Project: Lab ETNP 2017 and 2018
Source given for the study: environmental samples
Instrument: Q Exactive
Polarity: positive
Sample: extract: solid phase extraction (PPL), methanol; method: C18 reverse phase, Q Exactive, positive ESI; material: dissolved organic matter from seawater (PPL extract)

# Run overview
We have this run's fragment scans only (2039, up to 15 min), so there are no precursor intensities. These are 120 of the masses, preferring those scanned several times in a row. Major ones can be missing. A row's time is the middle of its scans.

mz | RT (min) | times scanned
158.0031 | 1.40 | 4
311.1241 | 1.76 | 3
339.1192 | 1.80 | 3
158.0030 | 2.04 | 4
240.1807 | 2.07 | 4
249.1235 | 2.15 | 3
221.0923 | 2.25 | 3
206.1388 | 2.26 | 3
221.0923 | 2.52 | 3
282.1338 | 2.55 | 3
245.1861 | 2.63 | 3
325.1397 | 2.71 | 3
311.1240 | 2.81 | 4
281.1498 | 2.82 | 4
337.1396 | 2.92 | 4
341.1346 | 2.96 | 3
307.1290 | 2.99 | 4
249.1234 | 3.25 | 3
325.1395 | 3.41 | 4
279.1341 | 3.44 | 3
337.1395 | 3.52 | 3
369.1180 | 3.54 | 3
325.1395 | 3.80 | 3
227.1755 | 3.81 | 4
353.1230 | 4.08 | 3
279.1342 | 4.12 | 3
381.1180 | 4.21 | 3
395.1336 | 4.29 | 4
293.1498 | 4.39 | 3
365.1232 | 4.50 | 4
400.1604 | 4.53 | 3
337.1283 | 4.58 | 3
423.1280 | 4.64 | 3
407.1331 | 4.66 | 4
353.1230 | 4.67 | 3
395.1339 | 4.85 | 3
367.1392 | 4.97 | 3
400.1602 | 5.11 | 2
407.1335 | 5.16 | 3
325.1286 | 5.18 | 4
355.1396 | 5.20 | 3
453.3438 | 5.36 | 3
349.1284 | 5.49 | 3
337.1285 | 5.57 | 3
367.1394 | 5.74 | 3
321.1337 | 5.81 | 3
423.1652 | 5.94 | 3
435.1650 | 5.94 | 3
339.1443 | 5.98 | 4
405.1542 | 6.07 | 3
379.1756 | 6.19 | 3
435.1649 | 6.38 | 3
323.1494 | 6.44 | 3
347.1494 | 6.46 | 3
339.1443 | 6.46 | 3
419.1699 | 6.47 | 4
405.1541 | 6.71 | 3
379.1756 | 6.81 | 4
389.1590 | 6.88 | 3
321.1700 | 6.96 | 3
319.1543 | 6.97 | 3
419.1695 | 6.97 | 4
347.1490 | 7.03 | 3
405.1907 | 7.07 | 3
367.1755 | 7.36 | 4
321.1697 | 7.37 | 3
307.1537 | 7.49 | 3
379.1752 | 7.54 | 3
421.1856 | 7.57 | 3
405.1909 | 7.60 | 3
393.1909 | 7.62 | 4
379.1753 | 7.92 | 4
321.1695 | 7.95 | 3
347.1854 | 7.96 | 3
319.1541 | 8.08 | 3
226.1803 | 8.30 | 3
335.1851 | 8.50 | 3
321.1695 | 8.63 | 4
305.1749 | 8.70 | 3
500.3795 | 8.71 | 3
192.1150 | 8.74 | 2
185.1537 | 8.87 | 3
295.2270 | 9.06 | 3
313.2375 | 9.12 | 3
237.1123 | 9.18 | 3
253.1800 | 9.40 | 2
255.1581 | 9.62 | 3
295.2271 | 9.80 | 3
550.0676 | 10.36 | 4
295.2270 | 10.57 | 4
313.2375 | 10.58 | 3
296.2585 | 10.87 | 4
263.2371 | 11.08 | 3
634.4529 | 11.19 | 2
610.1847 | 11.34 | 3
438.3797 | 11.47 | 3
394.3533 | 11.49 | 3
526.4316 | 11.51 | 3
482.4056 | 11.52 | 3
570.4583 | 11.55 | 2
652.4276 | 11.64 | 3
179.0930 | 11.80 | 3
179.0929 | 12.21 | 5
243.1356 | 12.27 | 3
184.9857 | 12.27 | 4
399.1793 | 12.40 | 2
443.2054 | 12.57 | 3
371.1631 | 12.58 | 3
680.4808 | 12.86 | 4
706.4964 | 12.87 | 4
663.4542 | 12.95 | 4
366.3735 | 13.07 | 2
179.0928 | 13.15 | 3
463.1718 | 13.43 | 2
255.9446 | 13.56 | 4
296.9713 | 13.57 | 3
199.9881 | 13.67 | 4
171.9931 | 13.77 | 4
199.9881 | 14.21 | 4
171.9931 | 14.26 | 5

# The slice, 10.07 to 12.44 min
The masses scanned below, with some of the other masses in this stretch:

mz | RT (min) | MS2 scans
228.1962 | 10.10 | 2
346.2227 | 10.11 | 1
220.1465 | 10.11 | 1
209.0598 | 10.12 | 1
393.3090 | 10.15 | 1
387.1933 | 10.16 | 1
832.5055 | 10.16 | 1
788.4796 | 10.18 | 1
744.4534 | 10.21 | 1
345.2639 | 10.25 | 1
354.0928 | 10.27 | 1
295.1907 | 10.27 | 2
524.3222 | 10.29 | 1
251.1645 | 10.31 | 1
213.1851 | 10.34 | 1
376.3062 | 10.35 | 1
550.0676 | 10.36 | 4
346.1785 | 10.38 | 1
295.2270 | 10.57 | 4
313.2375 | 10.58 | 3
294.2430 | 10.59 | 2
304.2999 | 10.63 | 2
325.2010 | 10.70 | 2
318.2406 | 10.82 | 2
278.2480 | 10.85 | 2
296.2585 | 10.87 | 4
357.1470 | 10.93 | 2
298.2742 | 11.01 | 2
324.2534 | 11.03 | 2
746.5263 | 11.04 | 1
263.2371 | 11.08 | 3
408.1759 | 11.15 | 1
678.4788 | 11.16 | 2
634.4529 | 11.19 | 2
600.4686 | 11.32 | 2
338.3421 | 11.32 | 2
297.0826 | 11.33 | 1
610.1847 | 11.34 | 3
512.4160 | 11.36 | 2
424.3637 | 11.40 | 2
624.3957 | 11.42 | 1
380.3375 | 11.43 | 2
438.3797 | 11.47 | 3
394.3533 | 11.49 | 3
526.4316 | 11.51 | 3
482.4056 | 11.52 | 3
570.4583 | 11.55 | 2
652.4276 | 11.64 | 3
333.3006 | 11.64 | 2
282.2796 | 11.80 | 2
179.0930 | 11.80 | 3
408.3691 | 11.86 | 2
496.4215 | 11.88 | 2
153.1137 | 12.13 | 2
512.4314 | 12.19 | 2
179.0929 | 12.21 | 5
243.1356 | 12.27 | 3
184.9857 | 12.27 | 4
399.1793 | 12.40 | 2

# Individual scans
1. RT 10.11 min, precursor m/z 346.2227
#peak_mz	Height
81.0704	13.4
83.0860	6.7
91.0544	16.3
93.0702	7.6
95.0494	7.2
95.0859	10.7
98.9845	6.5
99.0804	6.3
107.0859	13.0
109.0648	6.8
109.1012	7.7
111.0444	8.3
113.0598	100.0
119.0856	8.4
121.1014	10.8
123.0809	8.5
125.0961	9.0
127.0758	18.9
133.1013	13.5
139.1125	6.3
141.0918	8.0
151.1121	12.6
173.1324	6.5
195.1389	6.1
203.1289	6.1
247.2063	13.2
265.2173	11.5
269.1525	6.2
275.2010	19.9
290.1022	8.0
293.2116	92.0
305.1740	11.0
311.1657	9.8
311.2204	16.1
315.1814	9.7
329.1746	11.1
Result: Ion C17H32NO6+, likely [M+NH4]+ of C17H28O6; structure open. A better scan would help confirm this. Estimated probability 0.90.
Assigned peaks: 81.0704 = C6H9+ | 83.0860 = C6H11+ | 91.0544 = C7H7+ | 93.0702 = C7H9+ | 95.0494 = C6H7O+ | 95.0859 = C7H11+ | 99.0804 = C6H11O+ | 107.0859 = C8H11+ | 109.0648 = C7H9O+ | 109.1012 = C8H13+ | 111.0444 = C6H7O2+ | 113.0598 = C6H9O2+ | 119.0856 = C9H11+ | 121.1014 = C9H13+ | 123.0809 = C8H11O+ | 125.0961 = C8H13O+ | 127.0758 = C7H11O2+ | 133.1013 = C10H13+ | 139.1125 = C9H15O+ | 141.0918 = C8H13O2+ | 151.1121 = C10H15O+ | 173.1324 = C13H17+ | 195.1389 = C12H19O2+ | 203.1289 = C10H19O4+ | 315.1814 = C16H27O6+

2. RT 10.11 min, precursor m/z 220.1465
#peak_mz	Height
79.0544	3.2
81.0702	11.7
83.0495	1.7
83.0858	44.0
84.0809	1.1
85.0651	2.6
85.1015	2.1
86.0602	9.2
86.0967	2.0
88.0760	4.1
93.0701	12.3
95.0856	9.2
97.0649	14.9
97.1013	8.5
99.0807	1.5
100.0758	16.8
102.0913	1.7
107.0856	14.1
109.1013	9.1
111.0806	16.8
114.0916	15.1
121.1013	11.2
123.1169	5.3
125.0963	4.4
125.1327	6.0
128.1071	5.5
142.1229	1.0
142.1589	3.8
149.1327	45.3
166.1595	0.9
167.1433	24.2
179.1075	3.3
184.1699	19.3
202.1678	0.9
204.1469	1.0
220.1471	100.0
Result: Best ion formula, uncertain: C11H23ClNO+. Estimated probability 0.78.
Assigned peaks: 79.0544 = C6H7+ | 81.0702 = C6H9+ | 83.0858 = C6H11+ | 85.0651 = C5H9O+ | 85.1015 = C6H13+ | 86.0602 = C4H8NO+ | 86.0967 = C5H12N+ | 88.0760 = C4H10NO+ | 93.0701 = C7H9+ | 95.0856 = C7H11+ | 97.0649 = C6H9O+ | 97.1013 = C7H13+ | 100.0758 = C5H10NO+ | 107.0856 = C8H11+ | 109.1013 = C8H13+ | 111.0806 = C7H11O+ | 114.0916 = C6H12NO+ | 123.1169 = C9H15+ | 125.1327 = C9H17+ | 128.1071 = C7H14NO+ | 142.1589 = C9H20N+ | 184.1699 = C11H22NO+ | 220.1471 = C11H23ClNO+ (precursor)

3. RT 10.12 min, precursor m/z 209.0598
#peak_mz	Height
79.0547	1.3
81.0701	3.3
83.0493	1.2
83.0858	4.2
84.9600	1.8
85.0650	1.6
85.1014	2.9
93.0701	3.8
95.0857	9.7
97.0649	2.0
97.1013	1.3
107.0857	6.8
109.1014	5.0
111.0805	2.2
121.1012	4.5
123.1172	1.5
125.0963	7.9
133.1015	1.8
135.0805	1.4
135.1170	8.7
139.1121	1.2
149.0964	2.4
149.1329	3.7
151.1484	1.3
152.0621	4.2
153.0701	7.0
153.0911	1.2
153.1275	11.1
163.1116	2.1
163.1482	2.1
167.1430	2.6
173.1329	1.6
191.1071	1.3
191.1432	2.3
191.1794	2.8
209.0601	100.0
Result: Best ion formula, uncertain: C14H9O2+. May be an in-source fragment.

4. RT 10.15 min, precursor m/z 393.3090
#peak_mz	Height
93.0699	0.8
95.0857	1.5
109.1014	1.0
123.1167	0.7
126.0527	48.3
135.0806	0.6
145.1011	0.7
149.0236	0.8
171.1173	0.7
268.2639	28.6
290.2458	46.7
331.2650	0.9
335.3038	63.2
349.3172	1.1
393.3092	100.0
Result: [M+Na]+ of C21H42N2O3; probably Myristamidopropyl betaine, CCCCCCCCCCCCCC(=O)NCCC[N+](C)(C)CC(=O)[O-] or a near isomer. Estimated probability 0.74. Class: Carboxylic acids and derivatives.
Assigned peaks: 126.0527 = C4H9NNaO2+ | 268.2639 = C17H34NO+ | 290.2458 = C17H33NNaO+ | 335.3038 = C19H40N2NaO+ | 393.3092 = C21H42N2NaO3+ (precursor)

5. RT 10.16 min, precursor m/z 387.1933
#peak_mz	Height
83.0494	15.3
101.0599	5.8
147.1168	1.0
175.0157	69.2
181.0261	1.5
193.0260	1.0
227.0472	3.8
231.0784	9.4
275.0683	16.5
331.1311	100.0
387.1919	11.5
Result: Best ion formula, uncertain: C21H27N2O5+. A better scan would help confirm this.

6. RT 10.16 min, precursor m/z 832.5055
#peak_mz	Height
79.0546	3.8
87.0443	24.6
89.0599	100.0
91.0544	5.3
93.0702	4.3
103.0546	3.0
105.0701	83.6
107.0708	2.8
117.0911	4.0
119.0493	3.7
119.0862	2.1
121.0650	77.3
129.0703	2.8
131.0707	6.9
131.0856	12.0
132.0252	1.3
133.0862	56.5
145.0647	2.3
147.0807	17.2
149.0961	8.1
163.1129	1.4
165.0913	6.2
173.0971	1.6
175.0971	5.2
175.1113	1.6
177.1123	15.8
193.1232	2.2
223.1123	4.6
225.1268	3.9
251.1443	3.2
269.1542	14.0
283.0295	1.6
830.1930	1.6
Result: Ion C42H74NO15+, likely [M+NH4]+ of C42H70O15; structure open. Estimated probability 0.83.
Assigned peaks: 87.0443 = C4H7O2+ | 89.0599 = C4H9O2+ | 91.0544 = C7H7+ | 93.0702 = C7H9+ | 105.0701 = C8H9+ | 117.0911 = C6H13O2+ | 121.0650 = C8H9O+ | 131.0707 = C6H11O3+ | 131.0856 = C10H11+ | 133.0862 = C6H13O3+ | 147.0807 = C10H11O+ | 149.0961 = C10H13O+ | 165.0913 = C10H13O2+ | 175.0971 = C8H15O4+ | 177.1123 = C8H17O4+ | 223.1123 = C16H15O+ | 269.1542 = C18H21O2+

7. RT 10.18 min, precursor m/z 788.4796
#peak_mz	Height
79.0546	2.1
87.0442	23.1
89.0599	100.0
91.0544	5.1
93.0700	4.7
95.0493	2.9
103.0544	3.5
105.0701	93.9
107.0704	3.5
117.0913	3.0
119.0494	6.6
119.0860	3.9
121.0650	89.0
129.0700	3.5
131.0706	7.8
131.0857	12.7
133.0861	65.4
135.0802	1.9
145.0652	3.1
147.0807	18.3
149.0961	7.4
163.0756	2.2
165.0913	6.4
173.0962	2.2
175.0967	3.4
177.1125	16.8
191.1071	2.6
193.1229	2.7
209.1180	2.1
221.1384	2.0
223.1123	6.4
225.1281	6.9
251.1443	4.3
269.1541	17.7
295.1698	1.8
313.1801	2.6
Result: Ion C40H70NO14+, likely [M+NH4]+ of C40H66O14; structure open. Estimated probability 0.80.
Assigned peaks: 87.0442 = C4H7O2+ | 89.0599 = C4H9O2+ | 91.0544 = C7H7+ | 93.0700 = C7H9+ | 105.0701 = C8H9+ | 119.0494 = C8H7O+ | 121.0650 = C8H9O+ | 131.0706 = C6H11O3+ | 131.0857 = C10H11+ | 133.0861 = C6H13O3+ | 147.0807 = C10H11O+ | 149.0961 = C10H13O+ | 165.0913 = C10H13O2+ | 177.1125 = C8H17O4+ | 223.1123 = C16H15O+ | 225.1281 = C16H17O+ | 251.1443 = C18H19O+ | 269.1541 = C18H21O2+

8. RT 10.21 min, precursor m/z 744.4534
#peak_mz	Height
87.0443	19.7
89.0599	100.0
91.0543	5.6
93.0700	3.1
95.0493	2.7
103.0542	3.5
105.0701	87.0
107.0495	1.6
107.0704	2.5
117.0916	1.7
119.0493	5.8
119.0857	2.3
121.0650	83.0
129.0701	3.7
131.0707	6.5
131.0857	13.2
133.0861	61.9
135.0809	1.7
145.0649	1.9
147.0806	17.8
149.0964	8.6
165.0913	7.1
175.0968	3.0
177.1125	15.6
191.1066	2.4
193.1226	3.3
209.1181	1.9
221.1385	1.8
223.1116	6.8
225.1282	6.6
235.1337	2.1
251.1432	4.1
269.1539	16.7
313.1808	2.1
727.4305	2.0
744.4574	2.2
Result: Ion C38H66NO13+, likely [M+NH4]+ of C38H62O13; structure open. Estimated probability 0.89.
Assigned peaks: 87.0443 = C4H7O2+ | 89.0599 = C4H9O2+ | 91.0543 = C7H7+ | 105.0701 = C8H9+ | 119.0493 = C8H7O+ | 121.0650 = C8H9O+ | 131.0707 = C6H11O3+ | 131.0857 = C10H11+ | 133.0861 = C6H13O3+ | 147.0806 = C10H11O+ | 149.0964 = C10H13O+ | 165.0913 = C10H13O2+ | 177.1125 = C8H17O4+ | 223.1116 = C16H15O+ | 225.1282 = C16H17O+ | 251.1432 = C18H19O+ | 269.1539 = C18H21O2+ | 744.4574 = C38H66NO13+ (precursor)

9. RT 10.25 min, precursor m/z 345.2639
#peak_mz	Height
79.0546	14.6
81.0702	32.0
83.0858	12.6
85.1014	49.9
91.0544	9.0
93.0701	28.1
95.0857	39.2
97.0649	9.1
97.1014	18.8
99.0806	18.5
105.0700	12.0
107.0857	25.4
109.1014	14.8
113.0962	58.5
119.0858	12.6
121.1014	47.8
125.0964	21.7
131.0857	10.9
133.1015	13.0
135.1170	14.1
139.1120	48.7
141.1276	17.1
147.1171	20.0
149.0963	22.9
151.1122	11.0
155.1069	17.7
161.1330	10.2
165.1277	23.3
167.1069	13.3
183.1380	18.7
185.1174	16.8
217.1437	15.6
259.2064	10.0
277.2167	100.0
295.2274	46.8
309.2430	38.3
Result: Tentatively the lipid FA 18:1;O3 methyl ester (C19H36O5, [M+H]+). Estimated probability 0.54.
Assigned peaks: 79.0546 = C6H7+ | 81.0702 = C6H9+ | 83.0858 = C6H11+ | 85.1014 = C6H13+ | 91.0544 = C7H7+ | 93.0701 = C7H9+ | 95.0857 = C7H11+ | 97.0649 = C6H9O+ | 97.1014 = C7H13+ | 99.0806 = C6H11O+ | 105.0700 = C8H9+ | 107.0857 = C8H11+ | 109.1014 = C8H13+ | 113.0962 = C7H13O+ | 119.0858 = C9H11+ | 121.1014 = C9H13+ | 125.0964 = C8H13O+ | 131.0857 = C10H11+ | 133.1015 = C10H13+ | 135.1170 = C10H15+ | 139.1120 = C9H15O+ | 141.1276 = C9H17O+ | 147.1171 = C11H15+ | 149.0963 = C10H13O+ | 151.1122 = C10H15O+ | 155.1069 = C9H15O2+ | 161.1330 = C12H17+ | 165.1277 = C11H17O+ | 167.1069 = C10H15O2+ | 183.1380 = C11H19O2+ | 185.1174 = C10H17O3+ | 217.1437 = C11H21O4+ | 259.2064 = C18H27O+ | 277.2167 = C18H29O2+ | 295.2274 = C18H31O3+ | 309.2430 = C19H33O3+

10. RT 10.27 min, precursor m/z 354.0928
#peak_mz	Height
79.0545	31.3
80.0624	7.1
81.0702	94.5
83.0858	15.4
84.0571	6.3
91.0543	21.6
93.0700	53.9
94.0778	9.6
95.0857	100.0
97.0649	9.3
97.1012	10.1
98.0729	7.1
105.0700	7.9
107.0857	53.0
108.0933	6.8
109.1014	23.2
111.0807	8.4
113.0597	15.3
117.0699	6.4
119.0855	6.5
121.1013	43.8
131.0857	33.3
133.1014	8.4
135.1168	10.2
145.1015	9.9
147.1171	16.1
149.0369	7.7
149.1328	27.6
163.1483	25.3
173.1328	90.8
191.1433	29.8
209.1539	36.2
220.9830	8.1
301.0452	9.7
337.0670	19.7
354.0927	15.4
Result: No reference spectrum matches. Tentative formulas, best first: C17H21ClNO3S+ 0.38. Mass differences fit NH3 to 337.0670. By mass alone: 149.1328 C11H17+, 147.1171 C11H15+, 145.1015 C11H13+, 135.1168 C10H15+, 133.1014 C10H13+, 131.0857 C10H11+, 121.1013 C9H13+, 119.0855 C9H11+, 117.0699 C9H9+, 113.0597 C6H9O2+, 111.0807 C7H11O+, 109.1014 C8H13+, 107.0857 C8H11+, 105.0700 C8H9+, 97.1012 C7H13+, 97.0649 C6H9O+, 95.0857 C7H11+, 93.0700 C7H9+, 91.0543 C7H7+, 83.0858 C6H11+, 81.0702 C6H9+, 79.0545 C6H7+. Possible markers: 91.0543 (benzyl or tropylium).

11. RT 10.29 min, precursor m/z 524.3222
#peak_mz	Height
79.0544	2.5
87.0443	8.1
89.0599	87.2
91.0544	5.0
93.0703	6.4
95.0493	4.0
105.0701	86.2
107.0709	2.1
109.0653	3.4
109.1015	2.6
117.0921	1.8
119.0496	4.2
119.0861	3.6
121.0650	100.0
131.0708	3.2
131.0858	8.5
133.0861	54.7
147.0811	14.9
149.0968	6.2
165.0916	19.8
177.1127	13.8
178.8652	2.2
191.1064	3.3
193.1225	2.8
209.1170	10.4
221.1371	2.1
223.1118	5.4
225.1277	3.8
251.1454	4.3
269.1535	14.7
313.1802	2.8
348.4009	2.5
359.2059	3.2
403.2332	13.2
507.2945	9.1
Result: Best ion formula, uncertain: C28H46NO8+. Estimated probability 0.57.
Assigned peaks: 87.0443 = C4H7O2+ | 91.0544 = C7H7+ | 93.0703 = C7H9+ | 95.0493 = C6H7O+ | 105.0701 = C8H9+ | 119.0496 = C8H7O+ | 121.0650 = C8H9O+ | 131.0858 = C10H11+ | 147.0811 = C10H11O+ | 149.0968 = C10H13O+ | 165.0916 = C10H13O2+ | 209.1170 = C12H17O3+ | 223.1118 = C16H15O+ | 269.1535 = C18H21O2+ | 403.2332 = C20H35O8+ | 507.2945 = C28H43O8+

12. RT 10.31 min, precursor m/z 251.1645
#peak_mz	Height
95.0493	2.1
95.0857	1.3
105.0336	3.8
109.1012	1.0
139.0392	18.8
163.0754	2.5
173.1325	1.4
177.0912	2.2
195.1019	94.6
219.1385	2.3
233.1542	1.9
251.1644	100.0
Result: [M+H]+ of C15H22O3; best candidate, uncertain: 3,5-Di-Tert-Butyl-4-Hydroxybenzoic Acid, CC(C)(C)c1cc(C(=O)O)cc(C(C)(C)C)c1O. Estimated probability 0.57. Class: Benzene and substituted derivatives.
Chance of each structure for C15H22O3 [M+H]+: 57% 3,5-Di-Tert-Butyl-4-Hydroxybenzoic Acid, CC(C)(C)c1cc(C(=O)O)cc(C(C)(C)C)c1O | 43% something else
Assigned peaks: 105.0336 = C7H5O+ | 139.0392 = C7H7O3+ | 195.1019 = C11H15O3+ | 251.1644 = C15H23O3+ (precursor)

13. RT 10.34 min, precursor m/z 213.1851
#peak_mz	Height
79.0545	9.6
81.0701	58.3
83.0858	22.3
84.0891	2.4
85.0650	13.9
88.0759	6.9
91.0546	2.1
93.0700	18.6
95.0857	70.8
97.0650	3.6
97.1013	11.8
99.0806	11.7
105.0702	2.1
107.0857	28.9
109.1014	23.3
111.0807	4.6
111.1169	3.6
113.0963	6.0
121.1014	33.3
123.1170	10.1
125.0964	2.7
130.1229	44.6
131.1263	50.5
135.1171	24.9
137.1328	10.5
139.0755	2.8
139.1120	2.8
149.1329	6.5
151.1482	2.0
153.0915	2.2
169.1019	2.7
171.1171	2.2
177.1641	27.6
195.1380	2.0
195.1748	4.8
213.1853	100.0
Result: Ion C13H25O2+, likely [M+H]+ of C13H24O2; structure open. Estimated probability 0.89.
Assigned peaks: 79.0545 = C6H7+ | 81.0701 = C6H9+ | 83.0858 = C6H11+ | 85.0650 = C5H9O+ | 93.0700 = C7H9+ | 95.0857 = C7H11+ | 97.0650 = C6H9O+ | 97.1013 = C7H13+ | 99.0806 = C6H11O+ | 107.0857 = C8H11+ | 109.1014 = C8H13+ | 111.0807 = C7H11O+ | 111.1169 = C8H15+ | 113.0963 = C7H13O+ | 123.1170 = C9H15+ | 135.1171 = C10H15+ | 137.1328 = C10H17+ | 149.1329 = C11H17+ | 177.1641 = C13H21+ | 195.1748 = C13H23O+ | 213.1853 = C13H25O2+ (precursor)

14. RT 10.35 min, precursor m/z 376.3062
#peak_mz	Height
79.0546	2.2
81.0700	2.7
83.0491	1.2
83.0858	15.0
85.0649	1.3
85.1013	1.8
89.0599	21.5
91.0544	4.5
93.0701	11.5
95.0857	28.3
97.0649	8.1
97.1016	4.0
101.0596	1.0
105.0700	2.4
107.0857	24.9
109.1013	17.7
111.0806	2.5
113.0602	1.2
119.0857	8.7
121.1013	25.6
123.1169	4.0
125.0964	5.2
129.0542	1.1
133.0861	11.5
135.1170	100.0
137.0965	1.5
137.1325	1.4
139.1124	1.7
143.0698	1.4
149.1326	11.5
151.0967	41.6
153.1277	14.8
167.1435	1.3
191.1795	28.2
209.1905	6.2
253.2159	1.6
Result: Ion C20H42NO5+, likely [M+NH4]+ of C20H38O5; structure open. Estimated probability 0.89.
Assigned peaks: 83.0858 = C6H11+ | 91.0544 = C7H7+ | 93.0701 = C7H9+ | 95.0857 = C7H11+ | 97.0649 = C6H9O+ | 107.0857 = C8H11+ | 109.1013 = C8H13+ | 119.0857 = C9H11+ | 121.1013 = C9H13+ | 123.1169 = C9H15+ | 125.0964 = C8H13O+ | 135.1170 = C10H15+ | 149.1326 = C11H17+ | 151.0967 = C6H15O4+ | 153.1277 = C10H17O+ | 191.1795 = C14H23+

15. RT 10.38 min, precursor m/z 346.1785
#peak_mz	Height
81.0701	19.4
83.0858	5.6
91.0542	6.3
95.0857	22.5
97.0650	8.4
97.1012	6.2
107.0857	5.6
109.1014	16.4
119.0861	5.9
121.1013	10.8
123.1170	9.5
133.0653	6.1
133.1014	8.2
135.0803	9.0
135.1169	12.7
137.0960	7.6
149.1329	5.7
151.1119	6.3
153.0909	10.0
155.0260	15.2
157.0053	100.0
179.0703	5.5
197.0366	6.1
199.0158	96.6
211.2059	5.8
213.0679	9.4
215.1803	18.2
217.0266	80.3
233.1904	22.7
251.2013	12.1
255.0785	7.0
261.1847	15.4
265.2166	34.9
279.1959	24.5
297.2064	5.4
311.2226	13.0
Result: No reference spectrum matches. No confident formula. By mass alone: 151.1119 C10H15O+, 149.1329 C11H17+, 137.0960 C9H13O+, 135.1169 C10H15+, 135.0803 C9H11O+, 133.1014 C10H13+, 123.1170 C9H15+, 121.1013 C9H13+, 119.0861 C9H11+, 109.1014 C8H13+, 107.0857 C8H11+, 97.1012 C7H13+, 97.0650 C6H9O+, 95.0857 C7H11+, 91.0542 C7H7+, 83.0858 C6H11+, 81.0701 C6H9+.

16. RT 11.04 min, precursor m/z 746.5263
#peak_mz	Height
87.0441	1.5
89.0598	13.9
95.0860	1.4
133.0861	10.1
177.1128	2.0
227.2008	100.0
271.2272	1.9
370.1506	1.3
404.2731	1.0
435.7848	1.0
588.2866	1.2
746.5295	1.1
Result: Tentatively CCCCCCCCCCCC(=O)OCCOCCOCCOCCOCCOCCOCCOCCOCCOCCOCCOCCO or a related isomer (C36H72O14, [M+NH4]+). Estimated probability 0.52. Class: Fatty Acyls.
Chance of each structure for C36H72O14 [M+NH4]+: 41% CCCCCCCCCCCC(=O)OCCOCCOCCOCCOCCOCCOCCOCCOCCOCCOCCOCCO | 59% something else
Assigned peaks: 89.0598 = C4H9O2+ | 133.0861 = C6H13O3+ | 227.2008 = C14H27O2+ | 746.5295 = C36H76NO14+ (precursor)

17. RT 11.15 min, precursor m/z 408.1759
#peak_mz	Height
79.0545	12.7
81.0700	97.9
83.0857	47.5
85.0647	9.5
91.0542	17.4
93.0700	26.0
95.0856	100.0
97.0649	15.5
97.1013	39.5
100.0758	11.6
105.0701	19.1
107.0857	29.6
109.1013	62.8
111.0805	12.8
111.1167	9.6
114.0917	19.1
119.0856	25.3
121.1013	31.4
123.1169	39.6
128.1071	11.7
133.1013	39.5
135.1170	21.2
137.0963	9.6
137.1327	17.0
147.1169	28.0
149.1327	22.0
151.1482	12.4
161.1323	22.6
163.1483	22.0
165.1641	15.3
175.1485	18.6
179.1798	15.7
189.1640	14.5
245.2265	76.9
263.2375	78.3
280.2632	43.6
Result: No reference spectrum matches. Tentative formulas, best first: C22H31ClNO2S+ 0.19. By mass alone: 165.1641 C12H21+, 163.1483 C12H19+, 161.1323 C12H17+, 151.1482 C11H19+, 149.1327 C11H17+, 147.1169 C11H15+, 137.1327 C10H17+, 137.0963 C9H13O+, 135.1170 C10H15+, 133.1013 C10H13+, 128.1071 C7H14NO+, 123.1169 C9H15+, 121.1013 C9H13+, 119.0856 C9H11+, 114.0917 C6H12NO+, 111.1167 C8H15+, 111.0805 C7H11O+, 109.1013 C8H13+, 107.0857 C8H11+, 105.0701 C8H9+, 100.0758 C5H10NO+, 97.1013 C7H13+, 97.0649 C6H9O+, 95.0856 C7H11+, 93.0700 C7H9+, 91.0542 C7H7+, 85.0647 C5H9O+, 83.0857 C6H11+, 81.0700 C6H9+, 79.0545 C6H7+. Possible markers: 91.0542 (benzyl or tropylium).

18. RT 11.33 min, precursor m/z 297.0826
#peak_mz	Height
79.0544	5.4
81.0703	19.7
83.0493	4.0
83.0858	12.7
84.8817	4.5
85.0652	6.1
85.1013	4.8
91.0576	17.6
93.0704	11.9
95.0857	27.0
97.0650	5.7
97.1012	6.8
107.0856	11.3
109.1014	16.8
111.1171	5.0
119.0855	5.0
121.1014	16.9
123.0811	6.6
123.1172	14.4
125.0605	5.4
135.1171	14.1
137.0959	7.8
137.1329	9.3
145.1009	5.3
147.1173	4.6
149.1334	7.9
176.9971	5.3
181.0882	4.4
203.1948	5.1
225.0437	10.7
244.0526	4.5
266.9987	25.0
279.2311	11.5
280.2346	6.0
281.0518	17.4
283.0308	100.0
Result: Reads as metal adduct ion. A better scan would help confirm this. Estimated probability 0.75.

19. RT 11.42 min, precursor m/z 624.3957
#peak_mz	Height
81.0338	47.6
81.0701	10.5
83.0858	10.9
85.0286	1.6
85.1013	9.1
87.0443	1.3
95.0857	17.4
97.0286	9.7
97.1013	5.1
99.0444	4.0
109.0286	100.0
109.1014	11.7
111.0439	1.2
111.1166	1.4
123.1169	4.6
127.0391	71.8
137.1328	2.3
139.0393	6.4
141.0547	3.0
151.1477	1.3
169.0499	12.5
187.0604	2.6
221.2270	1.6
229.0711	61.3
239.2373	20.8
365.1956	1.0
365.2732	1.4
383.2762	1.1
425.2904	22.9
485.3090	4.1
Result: Tentatively CCCCCCCCCCCCCCCC(=O)OC1C(O)C(COC(C)=O)OC(OCC(O)C(O)CO)C1OC(C)=O or a related isomer (C30H54O12, [M+NH4]+). Estimated probability 0.52. Class: Saccharolipids.
Chance of each structure for C30H54O12 [M+NH4]+: 9% CCCCCCCCCCCCCCCC(=O)OC1C(O)C(COC(C)=O)OC(OCC(O)C(O)CO)C1OC(C)=O | 3% CCCCCCCCCCCCCCCC(=O)OC1C(OC(C)=O)C(CO)OC(OCC(O)C(O)CO)C1OC(C)=O (in silico) | 88% something else
Assigned peaks: 81.0338 = C5H5O+ | 81.0701 = C6H9+ | 83.0858 = C6H11+ | 85.1013 = C6H13+ | 95.0857 = C7H11+ | 97.0286 = C5H5O2+ | 97.1013 = C7H13+ | 109.0286 = C6H5O2+ | 109.1014 = C8H13+ | 123.1169 = C9H15+ | 127.0391 = C6H7O3+ | 139.0393 = C7H7O3+ | 169.0499 = C8H9O4+ | 229.0711 = C10H13O6+ | 239.2373 = C16H31O+

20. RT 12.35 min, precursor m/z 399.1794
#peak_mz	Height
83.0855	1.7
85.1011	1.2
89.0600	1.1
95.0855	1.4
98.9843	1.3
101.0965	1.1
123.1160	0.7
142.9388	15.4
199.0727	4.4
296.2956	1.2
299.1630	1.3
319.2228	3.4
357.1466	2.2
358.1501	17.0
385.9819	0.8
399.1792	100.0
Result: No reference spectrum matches. No confident formula. Mass differences fit SO3 to 319.2228. By mass alone: 101.0965 C6H13O+, 95.0855 C7H11+, 89.0600 C4H9O2+, 85.1011 C6H13+, 83.0855 C6H11+.

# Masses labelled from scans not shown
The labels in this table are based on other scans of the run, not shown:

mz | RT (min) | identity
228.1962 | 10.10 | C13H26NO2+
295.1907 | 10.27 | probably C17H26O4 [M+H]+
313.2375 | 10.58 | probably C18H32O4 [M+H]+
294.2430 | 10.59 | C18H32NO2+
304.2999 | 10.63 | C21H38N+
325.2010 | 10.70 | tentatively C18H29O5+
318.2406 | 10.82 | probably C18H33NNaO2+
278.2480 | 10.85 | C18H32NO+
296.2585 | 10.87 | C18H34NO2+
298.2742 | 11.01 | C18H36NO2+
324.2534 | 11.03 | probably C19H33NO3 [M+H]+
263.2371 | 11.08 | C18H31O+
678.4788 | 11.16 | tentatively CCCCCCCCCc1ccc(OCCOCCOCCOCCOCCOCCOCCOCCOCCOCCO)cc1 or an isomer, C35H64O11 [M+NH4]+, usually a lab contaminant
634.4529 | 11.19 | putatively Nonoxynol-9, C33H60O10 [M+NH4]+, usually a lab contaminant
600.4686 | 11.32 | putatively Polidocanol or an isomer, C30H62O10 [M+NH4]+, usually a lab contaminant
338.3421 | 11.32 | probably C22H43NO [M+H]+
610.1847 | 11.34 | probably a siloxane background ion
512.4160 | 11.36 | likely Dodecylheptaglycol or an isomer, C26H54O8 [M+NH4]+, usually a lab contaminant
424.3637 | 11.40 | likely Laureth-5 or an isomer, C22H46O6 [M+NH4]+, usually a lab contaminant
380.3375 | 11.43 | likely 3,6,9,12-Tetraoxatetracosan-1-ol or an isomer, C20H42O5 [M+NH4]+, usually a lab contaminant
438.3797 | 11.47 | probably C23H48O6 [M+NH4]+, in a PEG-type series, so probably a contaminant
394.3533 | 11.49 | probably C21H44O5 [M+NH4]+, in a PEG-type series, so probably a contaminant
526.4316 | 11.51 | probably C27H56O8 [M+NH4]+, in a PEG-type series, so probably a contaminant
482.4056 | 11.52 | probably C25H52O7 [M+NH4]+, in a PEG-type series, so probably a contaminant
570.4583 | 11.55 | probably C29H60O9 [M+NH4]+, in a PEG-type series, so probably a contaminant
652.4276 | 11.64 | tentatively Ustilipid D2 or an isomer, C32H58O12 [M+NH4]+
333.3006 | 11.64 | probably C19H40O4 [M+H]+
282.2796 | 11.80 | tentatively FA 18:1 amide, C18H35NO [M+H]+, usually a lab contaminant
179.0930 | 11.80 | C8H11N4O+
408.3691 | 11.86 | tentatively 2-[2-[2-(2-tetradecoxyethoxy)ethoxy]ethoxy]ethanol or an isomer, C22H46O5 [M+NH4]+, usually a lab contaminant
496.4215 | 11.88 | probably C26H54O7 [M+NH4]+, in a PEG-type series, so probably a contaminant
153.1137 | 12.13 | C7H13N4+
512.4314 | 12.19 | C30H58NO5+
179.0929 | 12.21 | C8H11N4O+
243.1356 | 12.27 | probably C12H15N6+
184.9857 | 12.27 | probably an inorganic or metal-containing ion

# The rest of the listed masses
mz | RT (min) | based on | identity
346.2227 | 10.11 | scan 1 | probably C17H28O6 [M+NH4]+
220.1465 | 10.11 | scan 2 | tentatively C11H23ClNO+
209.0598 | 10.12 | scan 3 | tentatively C14H9O2+
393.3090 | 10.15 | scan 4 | likely Myristamidopropyl betaine or an isomer, C21H42N2O3 [M+Na]+, usually a lab contaminant
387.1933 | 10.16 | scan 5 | tentatively C21H27N2O5+
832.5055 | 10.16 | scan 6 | probably C42H70O15 [M+NH4]+, in a PEG-type series, so probably a contaminant
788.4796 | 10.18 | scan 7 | probably C40H66O14 [M+NH4]+, in a PEG-type series, so probably a contaminant
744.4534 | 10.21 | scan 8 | probably C38H62O13 [M+NH4]+, in a PEG-type series, so probably a contaminant
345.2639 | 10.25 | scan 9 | tentatively FA 18:1;O3 methyl ester, C19H36O5 [M+H]+
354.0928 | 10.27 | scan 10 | unassigned
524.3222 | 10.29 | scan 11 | tentatively C28H46NO8+, in a PEG-type series, so probably a contaminant
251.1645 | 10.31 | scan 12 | tentatively 3,5-Di-Tert-Butyl-4-Hydroxybenzoic Acid, C15H22O3 [M+H]+, usually a lab contaminant
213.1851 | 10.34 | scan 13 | probably C13H24O2 [M+H]+
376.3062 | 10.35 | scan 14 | probably C20H38O5 [M+NH4]+
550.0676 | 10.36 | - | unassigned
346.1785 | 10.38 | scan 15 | unassigned
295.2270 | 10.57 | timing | probably [M+H-H2O]+ of the molecule that gives 313.2375 (C18H32O4)
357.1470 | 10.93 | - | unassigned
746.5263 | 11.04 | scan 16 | tentatively CCCCCCCCCCCC(=O)OCCOCCOCCOCCOCCOCCOCCOCCOCCOCCOCCOCCO or an isomer, C36H72O14 [M+NH4]+, usually a lab contaminant
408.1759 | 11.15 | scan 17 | unassigned
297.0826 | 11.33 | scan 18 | probably a metal adduct ion
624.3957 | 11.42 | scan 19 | tentatively CCCCCCCCCCCCCCCC(=O)OC1C(O)C(COC(C)=O)OC(OCC(O)C(O)CO)C1OC(C)=O or an isomer, C30H54O12 [M+NH4]+
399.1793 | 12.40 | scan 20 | unassigned

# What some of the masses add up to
- At 10.58 min, 2 masses probably come from one molecule, C18H32O4: 313.2375 [M+H]+ and 295.2270 [M+H-H2O]+.